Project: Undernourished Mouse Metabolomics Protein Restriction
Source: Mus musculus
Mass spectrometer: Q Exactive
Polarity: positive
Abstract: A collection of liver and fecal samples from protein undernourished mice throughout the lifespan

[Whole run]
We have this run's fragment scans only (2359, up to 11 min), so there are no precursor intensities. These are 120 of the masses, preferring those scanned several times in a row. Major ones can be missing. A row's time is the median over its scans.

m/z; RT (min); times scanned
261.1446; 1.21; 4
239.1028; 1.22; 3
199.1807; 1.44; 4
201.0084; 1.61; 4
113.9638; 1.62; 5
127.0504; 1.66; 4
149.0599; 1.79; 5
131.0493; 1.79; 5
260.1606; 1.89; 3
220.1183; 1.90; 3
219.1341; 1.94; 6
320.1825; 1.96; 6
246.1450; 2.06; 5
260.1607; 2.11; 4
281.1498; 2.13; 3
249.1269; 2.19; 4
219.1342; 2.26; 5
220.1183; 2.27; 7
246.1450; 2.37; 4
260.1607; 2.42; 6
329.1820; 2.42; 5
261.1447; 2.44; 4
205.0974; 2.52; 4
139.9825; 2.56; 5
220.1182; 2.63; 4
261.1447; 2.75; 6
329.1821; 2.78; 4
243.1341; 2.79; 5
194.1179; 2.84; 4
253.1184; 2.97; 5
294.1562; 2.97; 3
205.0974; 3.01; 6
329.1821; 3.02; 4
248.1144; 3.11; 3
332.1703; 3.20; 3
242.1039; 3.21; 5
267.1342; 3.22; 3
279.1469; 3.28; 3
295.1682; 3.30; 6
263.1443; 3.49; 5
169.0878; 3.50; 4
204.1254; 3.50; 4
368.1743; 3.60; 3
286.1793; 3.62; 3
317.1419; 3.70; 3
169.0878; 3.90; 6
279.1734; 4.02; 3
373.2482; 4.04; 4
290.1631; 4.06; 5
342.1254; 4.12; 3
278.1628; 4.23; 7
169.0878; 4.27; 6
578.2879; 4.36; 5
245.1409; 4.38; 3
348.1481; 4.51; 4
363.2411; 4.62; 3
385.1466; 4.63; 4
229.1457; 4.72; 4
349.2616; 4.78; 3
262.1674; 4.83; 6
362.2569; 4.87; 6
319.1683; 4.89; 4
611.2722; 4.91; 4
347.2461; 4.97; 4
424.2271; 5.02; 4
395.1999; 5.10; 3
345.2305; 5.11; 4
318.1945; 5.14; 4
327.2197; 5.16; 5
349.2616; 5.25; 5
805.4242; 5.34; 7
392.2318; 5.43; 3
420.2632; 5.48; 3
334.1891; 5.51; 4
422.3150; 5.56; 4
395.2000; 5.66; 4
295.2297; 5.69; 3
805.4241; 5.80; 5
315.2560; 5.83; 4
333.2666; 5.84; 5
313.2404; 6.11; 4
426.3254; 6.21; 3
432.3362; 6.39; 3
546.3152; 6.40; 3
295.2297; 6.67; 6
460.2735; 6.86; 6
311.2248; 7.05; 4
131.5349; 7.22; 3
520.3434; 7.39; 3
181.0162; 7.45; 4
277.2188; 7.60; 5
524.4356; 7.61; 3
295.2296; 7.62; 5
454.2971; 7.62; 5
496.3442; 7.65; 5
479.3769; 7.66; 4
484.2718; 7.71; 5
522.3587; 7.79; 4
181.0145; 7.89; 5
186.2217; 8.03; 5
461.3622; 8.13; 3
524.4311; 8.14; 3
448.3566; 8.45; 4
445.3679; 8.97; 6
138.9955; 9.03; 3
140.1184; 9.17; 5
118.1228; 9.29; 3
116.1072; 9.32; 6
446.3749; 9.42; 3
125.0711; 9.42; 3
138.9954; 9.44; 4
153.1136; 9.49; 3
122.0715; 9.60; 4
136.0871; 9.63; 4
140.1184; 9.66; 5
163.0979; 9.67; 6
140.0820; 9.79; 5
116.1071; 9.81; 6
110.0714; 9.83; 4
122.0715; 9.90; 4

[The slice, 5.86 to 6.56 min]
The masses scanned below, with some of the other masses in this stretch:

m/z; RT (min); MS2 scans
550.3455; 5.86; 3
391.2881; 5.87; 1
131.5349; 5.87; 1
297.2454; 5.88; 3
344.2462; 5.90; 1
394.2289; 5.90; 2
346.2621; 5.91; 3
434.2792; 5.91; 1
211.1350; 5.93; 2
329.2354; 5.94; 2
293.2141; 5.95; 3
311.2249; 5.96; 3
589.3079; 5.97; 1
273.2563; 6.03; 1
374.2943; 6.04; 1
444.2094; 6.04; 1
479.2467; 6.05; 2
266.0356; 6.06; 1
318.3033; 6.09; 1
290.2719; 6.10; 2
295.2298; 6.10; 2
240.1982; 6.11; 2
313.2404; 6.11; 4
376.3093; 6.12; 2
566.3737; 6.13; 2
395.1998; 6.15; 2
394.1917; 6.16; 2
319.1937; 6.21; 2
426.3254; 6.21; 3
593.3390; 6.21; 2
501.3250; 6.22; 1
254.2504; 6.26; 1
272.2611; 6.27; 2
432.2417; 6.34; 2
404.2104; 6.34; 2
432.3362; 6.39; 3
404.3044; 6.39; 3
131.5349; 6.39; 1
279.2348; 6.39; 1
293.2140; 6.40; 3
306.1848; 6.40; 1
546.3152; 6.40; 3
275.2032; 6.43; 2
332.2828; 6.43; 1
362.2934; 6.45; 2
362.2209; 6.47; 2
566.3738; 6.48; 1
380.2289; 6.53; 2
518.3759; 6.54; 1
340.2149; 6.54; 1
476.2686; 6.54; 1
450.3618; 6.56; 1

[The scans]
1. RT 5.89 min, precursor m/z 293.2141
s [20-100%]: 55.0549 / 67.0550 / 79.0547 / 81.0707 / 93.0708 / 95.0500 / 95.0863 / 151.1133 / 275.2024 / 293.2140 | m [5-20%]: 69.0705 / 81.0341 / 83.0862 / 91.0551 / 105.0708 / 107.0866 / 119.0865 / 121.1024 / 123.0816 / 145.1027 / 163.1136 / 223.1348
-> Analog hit: FA 18:3;O | [M+H]+ | delta -2.0157 | -H2. That gives C18H28O3 ([M+H]+). Probably two fewer hydrogens (one more ring or double bond); the site is not known. The link is tentative.
Peaks:
  55.0549: C4H7+
  67.0550: C5H7+
  69.0705: C5H9+
  79.0547: C6H7+
  81.0341: C5H5O+
  81.0707: C6H9+
  83.0862: C6H11+
  91.0551: C7H7+
  93.0708: C7H9+
  95.0500: C6H7O+ (C12H22O2 lost)
  95.0863: C7H11+ (C11H18O3 lost)
  105.0708: C8H9+ (C10H20O3 lost)
  107.0866: C8H11+ (C10H18O3 lost)
  119.0865: C9H11+ (C9H18O3 lost)
  121.1024: C9H13+ (C9H16O3 lost)
  123.0816: C8H11O+ (C10H18O2 lost)
  145.1027: C11H13+ (C7H16O3 lost)
  151.1133: C10H15O+ (C8H14O2 lost)
  163.1136: C11H15O+ (C7H14O2 lost)
  275.2024: C18H27O2+ (H2O lost)
  293.2140: C18H29O3+ (precursor)

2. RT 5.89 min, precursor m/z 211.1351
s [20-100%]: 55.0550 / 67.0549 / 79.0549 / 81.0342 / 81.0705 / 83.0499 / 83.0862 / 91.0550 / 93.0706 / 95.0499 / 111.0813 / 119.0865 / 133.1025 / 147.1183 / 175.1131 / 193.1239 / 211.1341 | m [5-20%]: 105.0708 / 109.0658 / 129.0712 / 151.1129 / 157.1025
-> Composition C12H19O3+; not identified further.
Possible structures for C12H18O3 [M+H]+ (probability):
  2-furan-octanoic acid, O=C(O)CCCCCCCc1ccco1, p=0.41
  other, p=0.59
Peaks:
  55.0550: C4H7+ (C8H12O3 lost)
  67.0549: C5H7+ (C7H12O3 lost)
  79.0549: C6H7+ (C6H12O3 lost)
  81.0342: C5H5O+ (C7H14O2 lost)
  81.0705: C6H9+ (C6H10O3 lost)
  83.0499: C5H7O+ (C7H12O2 lost)
  83.0862: C6H11+ (C6H8O3 lost)
  91.0550: C7H7+ (C5H12O3 lost)
  93.0706: C7H9+ (C5H10O3 lost)
  95.0499: C6H7O+ (C6H12O2 lost)
  105.0708: C8H9+ (C4H10O3 lost)
  109.0658: C7H9O+ (C5H10O2 lost)
  111.0813: C7H11O+ (C5H8O2 lost)
  119.0865: C9H11+ (C3H8O3 lost)
  129.0712: C10H9+
  133.1025: C10H13+ (C2H6O3 lost)
  147.1183: C11H15+ (CH2O2 + H2O lost)
  151.1129: C10H15O+ (C2H4O2 lost)
  157.1025: C12H13+ (3 H2O lost)
  175.1131: C12H15O+ (2 H2O lost)
  193.1239: C12H17O2+ (H2O lost)
  211.1341: C12H19O3+ (precursor)

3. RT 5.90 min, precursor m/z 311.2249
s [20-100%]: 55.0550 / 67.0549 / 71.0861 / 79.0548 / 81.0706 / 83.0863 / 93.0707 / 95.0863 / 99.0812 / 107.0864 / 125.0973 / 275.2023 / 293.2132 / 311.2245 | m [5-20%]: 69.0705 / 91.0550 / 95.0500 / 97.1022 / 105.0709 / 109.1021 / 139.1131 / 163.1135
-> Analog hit: FA 18:3;O | [M+H]+ | delta +15.9949 | +O. Ion C18H31O4+, neutral C18H30O4. Most simply an extra oxygen (hydroxylated or oxidized form), position undetermined. The link is tentative.
Peaks:
  55.0550: C4H7+
  67.0549: C5H7+
  69.0705: C5H9+
  71.0861: C5H11+
  79.0548: C6H7+
  81.0706: C6H9+
  83.0863: C6H11+
  91.0550: C7H7+
  93.0707: C7H9+
  95.0500: C6H7O+
  95.0863: C7H11+
  97.1022: C7H13+
  99.0812: C6H11O+
  105.0709: C8H9+
  107.0864: C8H11+
  109.1021: C8H13+
  125.0973: C8H13O+ (C10H18O3 lost)
  139.1131: C9H15O+ (C9H16O3 lost)
  163.1135: C11H15O+ (C7H16O3 lost)
  293.2132: C18H29O3+ (H2O lost)
  311.2245: C18H31O4+ (precursor)

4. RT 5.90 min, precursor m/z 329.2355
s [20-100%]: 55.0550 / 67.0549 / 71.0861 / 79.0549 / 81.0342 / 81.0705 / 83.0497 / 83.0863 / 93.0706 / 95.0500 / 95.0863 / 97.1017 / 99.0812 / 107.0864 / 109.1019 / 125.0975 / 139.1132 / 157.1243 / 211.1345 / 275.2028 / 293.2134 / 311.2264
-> Composition C18H33O5+; not identified further.
Peaks:
  55.0550: C4H7+
  67.0549: C5H7+
  71.0861: C5H11+
  79.0549: C6H7+
  81.0342: C5H5O+
  81.0705: C6H9+
  83.0497: C5H7O+
  83.0863: C6H11+
  93.0706: C7H9+
  95.0500: C6H7O+
  95.0863: C7H11+
  97.1017: C7H13+
  99.0812: C6H11O+
  107.0864: C8H11+
  109.1019: C8H13+
  125.0975: C8H13O+
  139.1132: C9H15O+ (C9H18O4 lost)
  157.1243: C9H17O2+ (C9H16O3 lost)
  211.1345: C12H19O3+ (C6H14O2 lost)
  275.2028: C18H27O2+ (3 H2O lost)
  293.2134: C18H29O3+ (2 H2O lost)
  311.2264: C18H31O4+ (H2O lost)

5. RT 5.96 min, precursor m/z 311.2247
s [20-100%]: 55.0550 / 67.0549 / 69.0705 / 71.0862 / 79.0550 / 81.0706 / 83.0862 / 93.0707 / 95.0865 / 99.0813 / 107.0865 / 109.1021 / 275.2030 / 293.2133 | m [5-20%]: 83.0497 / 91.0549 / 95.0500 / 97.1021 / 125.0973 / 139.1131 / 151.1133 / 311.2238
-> Composition C18H31O4+; not identified further. A better scan would help confirm this.
Peaks:
  55.0550: C4H7+
  67.0549: C5H7+
  69.0705: C5H9+
  71.0862: C5H11+
  79.0550: C6H7+
  81.0706: C6H9+
  83.0497: C5H7O+
  83.0862: C6H11+
  91.0549: C7H7+
  93.0707: C7H9+
  95.0500: C6H7O+
  95.0865: C7H11+
  97.1021: C7H13+
  99.0813: C6H11O+
  107.0865: C8H11+
  109.1021: C8H13+
  125.0973: C8H13O+ (C10H18O3 lost)
  139.1131: C9H15O+ (C9H16O3 lost)
  151.1133: C10H15O+ (C8H16O3 lost)
  275.2030: C18H27O2+ (2 H2O lost)
  293.2133: C18H29O3+ (H2O lost)
  311.2238: C18H31O4+ (precursor)

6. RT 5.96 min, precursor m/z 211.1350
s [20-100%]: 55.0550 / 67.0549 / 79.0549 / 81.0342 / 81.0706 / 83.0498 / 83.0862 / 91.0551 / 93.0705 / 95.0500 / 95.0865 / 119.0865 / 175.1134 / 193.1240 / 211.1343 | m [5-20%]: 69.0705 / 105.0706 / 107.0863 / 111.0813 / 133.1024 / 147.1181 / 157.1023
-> Composition C12H19O3+; not identified further.
Peaks:
  55.0550: C4H7+ (C8H12O3 lost)
  67.0549: C5H7+ (C7H12O3 lost)
  69.0705: C5H9+ (C7H10O3 lost)
  79.0549: C6H7+ (C6H12O3 lost)
  81.0342: C5H5O+ (C7H14O2 lost)
  81.0706: C6H9+ (C6H10O3 lost)
  83.0498: C5H7O+ (C7H12O2 lost)
  83.0862: C6H11+ (C6H8O3 lost)
  91.0551: C7H7+ (C5H12O3 lost)
  93.0705: C7H9+ (C5H10O3 lost)
  95.0500: C6H7O+ (C6H12O2 lost)
  95.0865: C7H11+ (C5H8O3 lost)
  105.0706: C8H9+ (C4H10O3 lost)
  107.0863: C8H11+ (C4H8O3 lost)
  111.0813: C7H11O+ (C5H8O2 lost)
  119.0865: C9H11+ (C3H8O3 lost)
  133.1024: C10H13+ (C2H6O3 lost)
  147.1181: C11H15+ (CH2O2 + H2O lost)
  157.1023: C12H13+ (3 H2O lost)
  175.1134: C12H15O+ (2 H2O lost)
  193.1240: C12H17O2+ (H2O lost)
  211.1343: C12H19O3+ (precursor)

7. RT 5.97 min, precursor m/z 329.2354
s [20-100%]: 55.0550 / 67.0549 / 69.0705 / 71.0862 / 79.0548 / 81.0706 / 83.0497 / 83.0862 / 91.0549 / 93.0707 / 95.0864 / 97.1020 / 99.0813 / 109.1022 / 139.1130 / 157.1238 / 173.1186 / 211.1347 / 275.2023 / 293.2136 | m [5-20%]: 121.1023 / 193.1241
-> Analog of FA 18:2;O; mass difference +31.9898, +O2. Ion C18H33O5+, neutral C18H32O5. Treat the relationship as a lead only.
Peaks:
  55.0550: C4H7+
  67.0549: C5H7+
  69.0705: C5H9+
  71.0862: C5H11+
  79.0548: C6H7+
  81.0706: C6H9+
  83.0497: C5H7O+
  83.0862: C6H11+
  91.0549: C7H7+
  93.0707: C7H9+
  95.0864: C7H11+
  97.1020: C7H13+
  99.0813: C6H11O+
  109.1022: C8H13+
  121.1023: C9H13+
  139.1130: C9H15O+ (C9H18O4 lost)
  275.2023: C18H27O2+ (3 H2O lost)
  293.2136: C18H29O3+ (2 H2O lost)

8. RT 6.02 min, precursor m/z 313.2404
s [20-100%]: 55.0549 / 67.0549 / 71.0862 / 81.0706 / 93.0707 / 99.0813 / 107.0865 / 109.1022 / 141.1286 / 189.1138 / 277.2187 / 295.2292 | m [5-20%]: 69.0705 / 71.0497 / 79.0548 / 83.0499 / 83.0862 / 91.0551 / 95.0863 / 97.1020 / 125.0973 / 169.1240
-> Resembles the [M+H-H2O]+ spectrum of FA 18:1;O2 (m/z 297.2424); the precursor differs by +O. That gives C18H33O4+. The scaffold is a hypothesis.
Peaks:
  55.0549: C4H7+
  67.0549: C5H7+
  69.0705: C5H9+
  71.0497: C4H7O+
  71.0862: C5H11+
  79.0548: C6H7+
  81.0706: C6H9+
  83.0499: C5H7O+
  83.0862: C6H11+
  91.0551: C7H7+
  93.0707: C7H9+
  95.0863: C7H11+
  97.1020: C7H13+
  99.0813: C6H11O+
  107.0865: C8H11+
  109.1022: C8H13+
  125.0973: C8H13O+ (C10H20O3 lost)
  169.1240: C10H17O2+ (C8H16O2 lost)
  189.1138: C9H17O4+ (C9H16 lost)
  277.2187: C18H29O2+ (2 H2O lost)
  295.2292: C18H31O3+ (H2O lost)

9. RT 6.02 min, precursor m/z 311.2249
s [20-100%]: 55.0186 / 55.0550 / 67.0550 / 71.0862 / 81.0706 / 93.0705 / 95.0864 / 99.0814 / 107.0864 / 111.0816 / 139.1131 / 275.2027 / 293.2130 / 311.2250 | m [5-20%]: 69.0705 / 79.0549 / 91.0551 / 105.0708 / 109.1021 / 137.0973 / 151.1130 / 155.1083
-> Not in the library, but it fragments like FA 18:3;O offset by +15.9949 = +O. So [M+H]+ of C18H30O4. Likely change: an extra oxygen (hydroxylated or oxidized form). The link is tentative.
Peaks:
  55.0550: C4H7+
  67.0550: C5H7+
  69.0705: C5H9+
  71.0862: C5H11+
  79.0549: C6H7+
  81.0706: C6H9+
  91.0551: C7H7+
  93.0705: C7H9+
  95.0864: C7H11+
  99.0814: C6H11O+
  105.0708: C8H9+
  107.0864: C8H11+
  109.1021: C8H13+
  111.0816: C7H11O+
  137.0973: C9H13O+ (C9H18O3 lost)
  139.1131: C9H15O+ (C9H16O3 lost)
  151.1130: C10H15O+ (C8H16O3 lost)
  293.2130: C18H29O3+ (H2O lost)
  311.2250: C18H31O4+ (precursor)

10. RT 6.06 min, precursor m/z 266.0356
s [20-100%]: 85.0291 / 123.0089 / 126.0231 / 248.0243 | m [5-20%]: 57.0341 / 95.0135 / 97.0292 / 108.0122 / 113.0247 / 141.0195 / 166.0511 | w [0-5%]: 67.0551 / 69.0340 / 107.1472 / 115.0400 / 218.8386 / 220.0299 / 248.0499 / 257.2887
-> Composition C8H12NO7S+; not identified further. A better scan would help confirm this.
Peaks:
  57.0341: C3H5O+
  85.0291: C4H5O2+ (C4H7NO5S lost)
  95.0135: C5H3O2+ (C3H9NO5S lost)
  97.0292: C5H5O2+ (C3H7NO5S lost)
  108.0122: C2H6NO2S+ (C6H6O5 lost)
  113.0247: C5H5O3+ (C3H7NO4S lost)
  126.0231: C2H8NO3S+ (C6H4O4 lost)
  141.0195: C6H5O4+ (C2H7NO3S lost)
  166.0511: C8H8NO3+
  248.0243: C8H10NO6S+ (H2O lost)

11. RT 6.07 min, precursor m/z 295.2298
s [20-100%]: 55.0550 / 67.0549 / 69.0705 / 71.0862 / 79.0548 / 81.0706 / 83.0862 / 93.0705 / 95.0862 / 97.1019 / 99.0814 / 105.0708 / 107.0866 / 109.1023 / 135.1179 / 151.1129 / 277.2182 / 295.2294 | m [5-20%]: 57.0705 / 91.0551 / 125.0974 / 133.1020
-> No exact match. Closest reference: FA 18:2;O3 ([M+H-2H2O]+ 293.2111), shifted by +2.0157 (+H2). Ion formula C18H31O3+. Most simply two more hydrogens (a reduced form), position undetermined. The scaffold is a hypothesis.
Peaks:
  55.0550: C4H7+
  57.0705: C4H9+
  67.0549: C5H7+
  69.0705: C5H9+
  71.0862: C5H11+
  79.0548: C6H7+
  81.0706: C6H9+
  83.0862: C6H11+
  91.0551: C7H7+
  93.0705: C7H9+
  95.0862: C7H11+
  97.1019: C7H13+ (C11H18O3 lost)
  99.0814: C6H11O+ (C12H20O2 lost)
  105.0708: C8H9+ (C10H22O3 lost)
  107.0866: C8H11+ (C10H20O3 lost)
  109.1023: C8H13+ (C10H18O3 lost)
  125.0974: C8H13O+ (C10H18O2 lost)
  133.1020: C10H13+ (C8H18O3 lost)
  135.1179: C10H15+ (C8H16O3 lost)
  151.1129: C10H15O+ (C8H16O2 lost)
  277.2182: C18H29O2+ (H2O lost)
  295.2294: C18H31O3+ (precursor)

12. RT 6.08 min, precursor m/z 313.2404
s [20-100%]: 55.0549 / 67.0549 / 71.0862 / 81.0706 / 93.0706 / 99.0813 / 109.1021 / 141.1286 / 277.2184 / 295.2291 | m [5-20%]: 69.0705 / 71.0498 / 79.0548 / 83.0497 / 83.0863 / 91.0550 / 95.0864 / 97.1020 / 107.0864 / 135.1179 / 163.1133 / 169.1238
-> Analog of FA 18:2;O; mass difference +15.9949, +O. Likely C18H32O4, observed as [M+H]+. The formula is firmer than the structure.
Peaks:
  55.0549: C4H7+
  67.0549: C5H7+
  69.0705: C5H9+
  71.0498: C4H7O+
  71.0862: C5H11+
  79.0548: C6H7+
  81.0706: C6H9+
  83.0497: C5H7O+
  83.0863: C6H11+
  91.0550: C7H7+
  93.0706: C7H9+
  95.0864: C7H11+
  97.1020: C7H13+
  99.0813: C6H11O+
  107.0864: C8H11+
  109.1021: C8H13+
  135.1179: C10H15+ (C8H18O4 lost)
  163.1133: C11H15O+
  169.1238: C10H17O2+ (C8H16O2 lost)
  277.2184: C18H29O2+ (2 H2O lost)
  295.2291: C18H31O3+ (H2O lost)

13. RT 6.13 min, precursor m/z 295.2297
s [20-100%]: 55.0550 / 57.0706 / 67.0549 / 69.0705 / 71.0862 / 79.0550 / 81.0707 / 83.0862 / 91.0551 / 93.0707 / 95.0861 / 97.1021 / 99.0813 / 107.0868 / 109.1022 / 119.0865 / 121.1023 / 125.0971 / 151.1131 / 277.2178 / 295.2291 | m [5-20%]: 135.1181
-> Appears at about the same time as scan 12, and the two masses fit one molecule, C18H32O4, as [M+H]+ there and [M+H-H2O]+ here. So this ion is probably C18H31O3+.
Peaks:
  55.0550: C4H7+
  57.0706: C4H9+
  67.0549: C5H7+
  69.0705: C5H9+
  71.0862: C5H11+
  79.0550: C6H7+
  81.0707: C6H9+
  83.0862: C6H11+
  91.0551: C7H7+
  93.0707: C7H9+
  95.0861: C7H11+
  97.1021: C7H13+ (C11H18O3 lost)
  99.0813: C6H11O+ (C12H20O2 lost)
  107.0868: C8H11+ (C10H20O3 lost)
  109.1022: C8H13+ (C10H18O3 lost)
  119.0865: C9H11+ (C9H20O3 lost)
  121.1023: C9H13+ (C9H18O3 lost)
  125.0971: C8H13O+ (C10H18O2 lost)
  135.1181: C10H15+ (C8H16O3 lost)
  151.1131: C10H15O+ (C8H16O2 lost)
  277.2178: C18H29O2+ (H2O lost)
  295.2291: C18H31O3+ (precursor)

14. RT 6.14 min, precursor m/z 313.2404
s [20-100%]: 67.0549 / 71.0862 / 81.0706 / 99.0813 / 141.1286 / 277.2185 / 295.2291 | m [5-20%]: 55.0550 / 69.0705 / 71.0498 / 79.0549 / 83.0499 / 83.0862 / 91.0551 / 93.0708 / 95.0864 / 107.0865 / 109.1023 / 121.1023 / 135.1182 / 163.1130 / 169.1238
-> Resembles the [M+H]+ spectrum of FA 18:2;O (m/z 297.2424); the precursor differs by +O. Formula C18H32O4, [M+H]+. Reads as an extra oxygen (hydroxylated or oxidized form). Treat the relationship as a lead only.
Peaks:
  55.0550: C4H7+
  67.0549: C5H7+
  69.0705: C5H9+
  71.0498: C4H7O+
  71.0862: C5H11+
  79.0549: C6H7+
  81.0706: C6H9+
  83.0499: C5H7O+
  83.0862: C6H11+
  91.0551: C7H7+
  93.0708: C7H9+
  95.0864: C7H11+
  99.0813: C6H11O+
  107.0865: C8H11+
  109.1023: C8H13+
  121.1023: C9H13+ (C9H20O4 lost)
  135.1182: C10H15+ (C8H18O4 lost)
  163.1130: C11H15O+
  169.1238: C10H17O2+ (C8H16O2 lost)
  277.2185: C18H29O2+ (2 H2O lost)
  295.2291: C18H31O3+ (H2O lost)

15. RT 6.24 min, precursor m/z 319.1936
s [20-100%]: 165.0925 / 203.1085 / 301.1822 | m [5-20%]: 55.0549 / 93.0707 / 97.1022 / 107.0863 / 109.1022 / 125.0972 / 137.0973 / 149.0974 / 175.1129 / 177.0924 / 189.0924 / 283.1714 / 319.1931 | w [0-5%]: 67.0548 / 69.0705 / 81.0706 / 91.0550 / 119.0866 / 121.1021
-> C19H27O4+; most likely C19H26O4 as [M+H]+. No structure assigned.
Possible structures for C19H26O4 [M+H]+ (probability):
  Cc1c(C)c2c(c(C)c1O)C=CC(C)(CCCC(C)C(=O)O)O2 (in silico), p=0.12
  other, p=0.88
Peaks:
  55.0549: C4H7+
  67.0548: C5H7+
  69.0705: C5H9+
  81.0706: C6H9+
  91.0550: C7H7+
  93.0707: C7H9+
  97.1022: C7H13+
  107.0863: C8H11+
  109.1022: C8H13+
  119.0866: C9H11+
  121.1021: C9H13+ (C10H14O4 lost)
  125.0972: C8H13O+ (C11H14O3 lost)
  137.0973: C9H13O+ (C10H14O3 lost)
  149.0974: C10H13O+ (C9H14O3 lost)
  165.0925: C10H13O2+ (C9H14O2 lost)
  175.1129: C12H15O+ (C7H12O3 lost)
  177.0924: C11H13O2+ (C8H14O2 lost)
  189.0924: C12H13O2+ (C7H14O2 lost)
  203.1085: C13H15O2+ (C6H12O2 lost)
  283.1714: C19H23O2+ (2 H2O lost)
  301.1822: C19H25O3+ (H2O lost)
  319.1931: C19H27O4+ (precursor)

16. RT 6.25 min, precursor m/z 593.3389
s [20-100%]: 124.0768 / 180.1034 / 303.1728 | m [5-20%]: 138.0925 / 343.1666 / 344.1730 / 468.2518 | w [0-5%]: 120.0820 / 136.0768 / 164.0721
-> Likely Urobilinogen, CCC1=C(C)C(Cc2[nH]c(Cc3[nH]c(CC4NC(=O)C(C)=C4CC)c(C)c3CCC(=O)O)c(CCC(=O)O)c2C)NC1=O (C33H44N4O6, [M+H]+). Class: Tetrapyrroles and derivatives.
Possible structures for C33H44N4O6 [M+H]+ (probability):
  Urobilinogen, CCC1=C(C)C(Cc2[nH]c(Cc3[nH]c(CC4NC(=O)C(C)=C4CC)c(C)c3CCC(=O)O)c(CCC(=O)O)c2C)NC1=O, p=0.71
  CCC1=C(C)C(Cc2[nH]c(Cc3[nH]c(CC4NC(=O)C(CC)=C4C)c(C)c3CCC(=O)O)c(CCC(=O)O)c2C)NC1=O, p=0.06
  other, p=0.23
Peaks:
  124.0768: C7H10NO+
  136.0768: C8H10NO+
  138.0925: C8H12NO+
  164.0721: C9H10NO2+
  180.1034: C10H14NO2+
  303.1728: C17H23N2O3+

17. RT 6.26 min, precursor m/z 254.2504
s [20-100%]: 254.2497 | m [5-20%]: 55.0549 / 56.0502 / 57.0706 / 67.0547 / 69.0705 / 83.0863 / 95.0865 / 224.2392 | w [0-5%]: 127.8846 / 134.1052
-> C16H32NO+; most likely C16H31NO as [M+H]+. No structure assigned. A better scan would help confirm this.
Peaks:
  55.0549: C4H7+ (C12H25NO lost)
  56.0502: C3H6N+ (C13H26O lost)
  57.0706: C4H9+ (C12H23NO lost)
  67.0547: C5H7+ (C11H25NO lost)
  69.0705: C5H9+ (C11H23NO lost)
  83.0863: C6H11+ (C10H21NO lost)
  95.0865: C7H11+ (C9H21NO lost)
  224.2392: C15H30N+ (CH2O lost)
  254.2497: C16H32NO+ (precursor)

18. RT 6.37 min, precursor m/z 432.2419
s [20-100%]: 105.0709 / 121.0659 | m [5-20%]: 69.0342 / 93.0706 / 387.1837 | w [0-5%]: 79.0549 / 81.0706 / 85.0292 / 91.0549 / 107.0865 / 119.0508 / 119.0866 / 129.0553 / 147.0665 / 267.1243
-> Tentative composition C24H34NO6+.
Peaks:
  69.0342: C4H5O+
  93.0706: C7H9+
  105.0709: C8H9+
  119.0866: C9H11+
  121.0659: C8H9O+
  147.0665: C6H11O4+
  267.1243: C14H19O5+ (C10H15NO lost)
  387.1837: C22H27O6+ (C2H7N lost)

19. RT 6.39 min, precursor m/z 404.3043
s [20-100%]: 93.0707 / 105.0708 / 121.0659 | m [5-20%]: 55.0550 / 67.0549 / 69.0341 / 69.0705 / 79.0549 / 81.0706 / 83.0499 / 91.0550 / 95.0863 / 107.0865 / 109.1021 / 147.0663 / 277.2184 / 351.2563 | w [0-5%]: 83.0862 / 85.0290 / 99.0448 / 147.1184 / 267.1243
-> C21H42NO6+; most likely C21H38O6 as [M+NH4]+. No structure assigned.
Peaks:
  55.0550: C4H7+
  67.0549: C5H7+
  69.0341: C4H5O+
  69.0705: C5H9+
  79.0549: C6H7+
  81.0706: C6H9+
  83.0499: C5H7O+
  83.0862: C6H11+
  85.0290: C4H5O2+
  91.0550: C7H7+
  93.0707: C7H9+
  95.0863: C7H11+
  99.0448: C5H7O2+
  105.0708: C8H9+
  107.0865: C8H11+
  109.1021: C8H13+
  121.0659: C8H9O+
  147.0663: C6H11O4+
  147.1184: C11H15+
  277.2184: C18H29O2+
  351.2563: C21H35O4+ (2 H2O + NH3 lost)

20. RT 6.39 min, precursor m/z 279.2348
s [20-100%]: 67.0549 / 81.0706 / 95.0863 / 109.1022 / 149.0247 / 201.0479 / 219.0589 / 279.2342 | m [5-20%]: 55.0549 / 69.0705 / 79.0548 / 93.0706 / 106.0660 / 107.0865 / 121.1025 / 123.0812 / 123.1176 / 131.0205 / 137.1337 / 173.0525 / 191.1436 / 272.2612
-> Composition C18H31O2+; not identified further. Class: Fatty Acyls. A better scan would help confirm this.
Peaks:
  55.0549: C4H7+
  67.0549: C5H7+
  69.0705: C5H9+
  79.0548: C6H7+
  81.0706: C6H9+ (C12H22O2 lost)
  93.0706: C7H9+ (C11H22O2 lost)
  95.0863: C7H11+ (C11H20O2 lost)
  107.0865: C8H11+ (C10H20O2 lost)
  109.1022: C8H13+ (C10H18O2 lost)
  121.1025: C9H13+ (C9H18O2 lost)
  123.0812: C8H11O+ (C10H20O lost)
  123.1176: C9H15+ (C9H16O2 lost)
  137.1337: C10H17+ (C8H14O2 lost)
  191.1436: C13H19O+ (C5H12O lost)
  279.2342: C18H31O2+ (precursor)

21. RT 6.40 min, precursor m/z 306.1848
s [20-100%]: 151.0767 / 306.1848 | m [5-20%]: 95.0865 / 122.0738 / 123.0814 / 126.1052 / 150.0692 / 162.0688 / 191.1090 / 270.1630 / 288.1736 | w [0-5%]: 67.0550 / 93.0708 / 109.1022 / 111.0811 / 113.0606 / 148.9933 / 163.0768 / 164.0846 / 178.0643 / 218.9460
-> Ranked ion formulas (unconfirmed): C16H24N3O3+ 0.18. Precursor loses H2O to 288.1736.

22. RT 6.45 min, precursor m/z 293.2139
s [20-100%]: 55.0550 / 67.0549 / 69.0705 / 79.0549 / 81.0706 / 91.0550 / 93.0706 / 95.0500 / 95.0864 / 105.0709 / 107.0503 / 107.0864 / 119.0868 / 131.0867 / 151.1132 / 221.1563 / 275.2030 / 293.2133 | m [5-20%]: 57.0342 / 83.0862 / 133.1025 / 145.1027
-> Composition C18H29O3+; not identified further. A better scan would help confirm this.
Peaks:
  55.0550: C4H7+
  57.0342: C3H5O+
  67.0549: C5H7+
  69.0705: C5H9+
  79.0549: C6H7+
  81.0706: C6H9+
  83.0862: C6H11+
  91.0550: C7H7+
  93.0706: C7H9+
  95.0500: C6H7O+ (C12H22O2 lost)
  95.0864: C7H11+ (C11H18O3 lost)
  105.0709: C8H9+ (C10H20O3 lost)
  107.0503: C7H7O+ (C11H22O2 lost)
  107.0864: C8H11+ (C10H18O3 lost)
  119.0868: C9H11+ (C9H18O3 lost)
  131.0867: C10H11+ (C8H18O3 lost)
  133.1025: C10H13+ (C8H16O3 lost)
  145.1027: C11H13+ (C7H16O3 lost)
  151.1132: C10H15O+ (C8H14O2 lost)
  221.1563: C14H21O2+ (C4H8O lost)
  275.2030: C18H27O2+ (H2O lost)
  293.2133: C18H29O3+ (precursor)

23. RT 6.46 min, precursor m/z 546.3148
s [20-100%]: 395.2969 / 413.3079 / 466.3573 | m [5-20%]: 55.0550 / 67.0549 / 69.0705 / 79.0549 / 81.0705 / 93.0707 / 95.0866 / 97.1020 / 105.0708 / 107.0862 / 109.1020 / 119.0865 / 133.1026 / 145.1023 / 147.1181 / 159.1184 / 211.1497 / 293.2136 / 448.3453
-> Composition C27H48NO8S+; not identified further. Class: Steroids and steroid derivatives.
Peaks:
  55.0550: C4H7+
  67.0549: C5H7+
  69.0705: C5H9+
  79.0549: C6H7+
  81.0705: C6H9+
  93.0707: C7H9+
  95.0866: C7H11+
  97.1020: C7H13+
  105.0708: C8H9+
  107.0862: C8H11+
  109.1020: C8H13+
  119.0865: C9H11+
  133.1026: C10H13+
  145.1023: C11H13+
  147.1181: C11H15+
  159.1184: C12H15+
  211.1497: C16H19+
  395.2969: C24H43O2S+ (C3H5NO6 lost)
  413.3079: C24H45O3S+ (C3H3NO5 lost)
  448.3453: C27H46NO4+ (H2O4S lost)
  466.3573: C27H48NO5+ (SO3 lost)

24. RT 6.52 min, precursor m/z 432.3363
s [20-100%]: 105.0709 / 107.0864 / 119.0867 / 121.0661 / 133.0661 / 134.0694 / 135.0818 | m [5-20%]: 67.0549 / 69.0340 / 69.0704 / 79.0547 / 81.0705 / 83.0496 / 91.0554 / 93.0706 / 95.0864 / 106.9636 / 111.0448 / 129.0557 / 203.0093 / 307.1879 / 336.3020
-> Ranked ion formulas (unconfirmed): C23H46NO6+ 0.24. Fragments with one fitting formula: 69.0704 C5H9+.

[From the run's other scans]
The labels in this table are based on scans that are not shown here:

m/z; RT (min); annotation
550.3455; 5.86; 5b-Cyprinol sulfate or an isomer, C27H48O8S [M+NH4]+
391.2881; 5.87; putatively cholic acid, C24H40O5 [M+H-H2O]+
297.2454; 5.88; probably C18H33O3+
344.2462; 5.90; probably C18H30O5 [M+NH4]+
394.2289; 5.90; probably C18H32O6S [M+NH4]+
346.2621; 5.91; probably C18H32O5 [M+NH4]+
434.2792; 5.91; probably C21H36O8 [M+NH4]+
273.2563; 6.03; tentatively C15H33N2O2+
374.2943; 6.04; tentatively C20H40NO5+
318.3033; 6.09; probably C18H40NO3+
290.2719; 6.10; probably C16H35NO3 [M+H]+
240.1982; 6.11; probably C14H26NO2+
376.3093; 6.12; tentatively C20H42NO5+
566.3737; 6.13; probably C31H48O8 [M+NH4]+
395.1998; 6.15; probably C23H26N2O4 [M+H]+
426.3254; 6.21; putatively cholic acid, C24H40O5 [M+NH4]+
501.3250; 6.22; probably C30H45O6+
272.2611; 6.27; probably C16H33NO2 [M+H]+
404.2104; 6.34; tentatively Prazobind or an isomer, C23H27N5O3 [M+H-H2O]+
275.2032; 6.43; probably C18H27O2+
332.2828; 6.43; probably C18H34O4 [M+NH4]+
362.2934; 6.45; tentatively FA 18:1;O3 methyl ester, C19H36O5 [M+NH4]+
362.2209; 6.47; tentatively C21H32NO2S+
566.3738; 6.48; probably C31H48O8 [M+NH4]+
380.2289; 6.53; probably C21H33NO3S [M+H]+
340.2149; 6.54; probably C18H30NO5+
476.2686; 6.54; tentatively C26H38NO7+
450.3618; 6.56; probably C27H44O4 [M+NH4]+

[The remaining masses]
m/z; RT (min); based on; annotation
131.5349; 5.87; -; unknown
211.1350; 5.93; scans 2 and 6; C12H19O3+
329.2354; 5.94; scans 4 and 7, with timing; probably [M+H]+ of the molecule that gives 346.2621 (C18H32O5)
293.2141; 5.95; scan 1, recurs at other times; probably C18H28O3 [M+H]+ (perhaps background, or a peak's tail)
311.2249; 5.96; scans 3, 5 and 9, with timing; probably [M+H-H2O]+ of the molecule that gives 346.2621 (C18H32O5)
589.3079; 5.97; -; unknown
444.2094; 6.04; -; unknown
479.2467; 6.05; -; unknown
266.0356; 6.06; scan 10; probably C8H12NO7S+
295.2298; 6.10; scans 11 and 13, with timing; probably [M+H-H2O]+ of the molecule that gives 313.2404 (C18H32O4)
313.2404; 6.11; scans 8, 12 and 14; probably C18H32O4 [M+H]+
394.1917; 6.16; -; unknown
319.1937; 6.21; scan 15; probably C19H26O4 [M+H]+
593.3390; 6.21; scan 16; likely Urobilinogen, C33H44N4O6 [M+H]+
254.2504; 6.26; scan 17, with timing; probably [M+H-H2O]+ of the molecule that gives 272.2611 (C16H33NO2)
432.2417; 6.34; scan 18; tentatively C24H34NO6+
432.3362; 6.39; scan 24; unknown
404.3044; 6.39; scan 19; probably C21H38O6 [M+NH4]+
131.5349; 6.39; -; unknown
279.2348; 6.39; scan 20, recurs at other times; probably C18H31O2+ (perhaps background, or a peak's tail)
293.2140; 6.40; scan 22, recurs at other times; probably C18H29O3+ (perhaps background, or a peak's tail)
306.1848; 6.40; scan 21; unknown
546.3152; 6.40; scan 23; C27H48NO8S+
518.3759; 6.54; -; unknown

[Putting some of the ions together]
- At 5.91 min, 3 masses probably come from one molecule, C18H32O5: 346.2621 [M+NH4]+, 329.2354 [M+H]+ and 311.2249 [M+H-H2O]+.
- At 6.11 min, 2 masses probably come from one molecule, C18H32O4: 313.2404 [M+H]+ and 295.2298 [M+H-H2O]+.
- At 6.27 min, 2 masses probably come from one molecule, C16H33NO2: 272.2611 [M+H]+ and 254.2504 [M+H-H2O]+.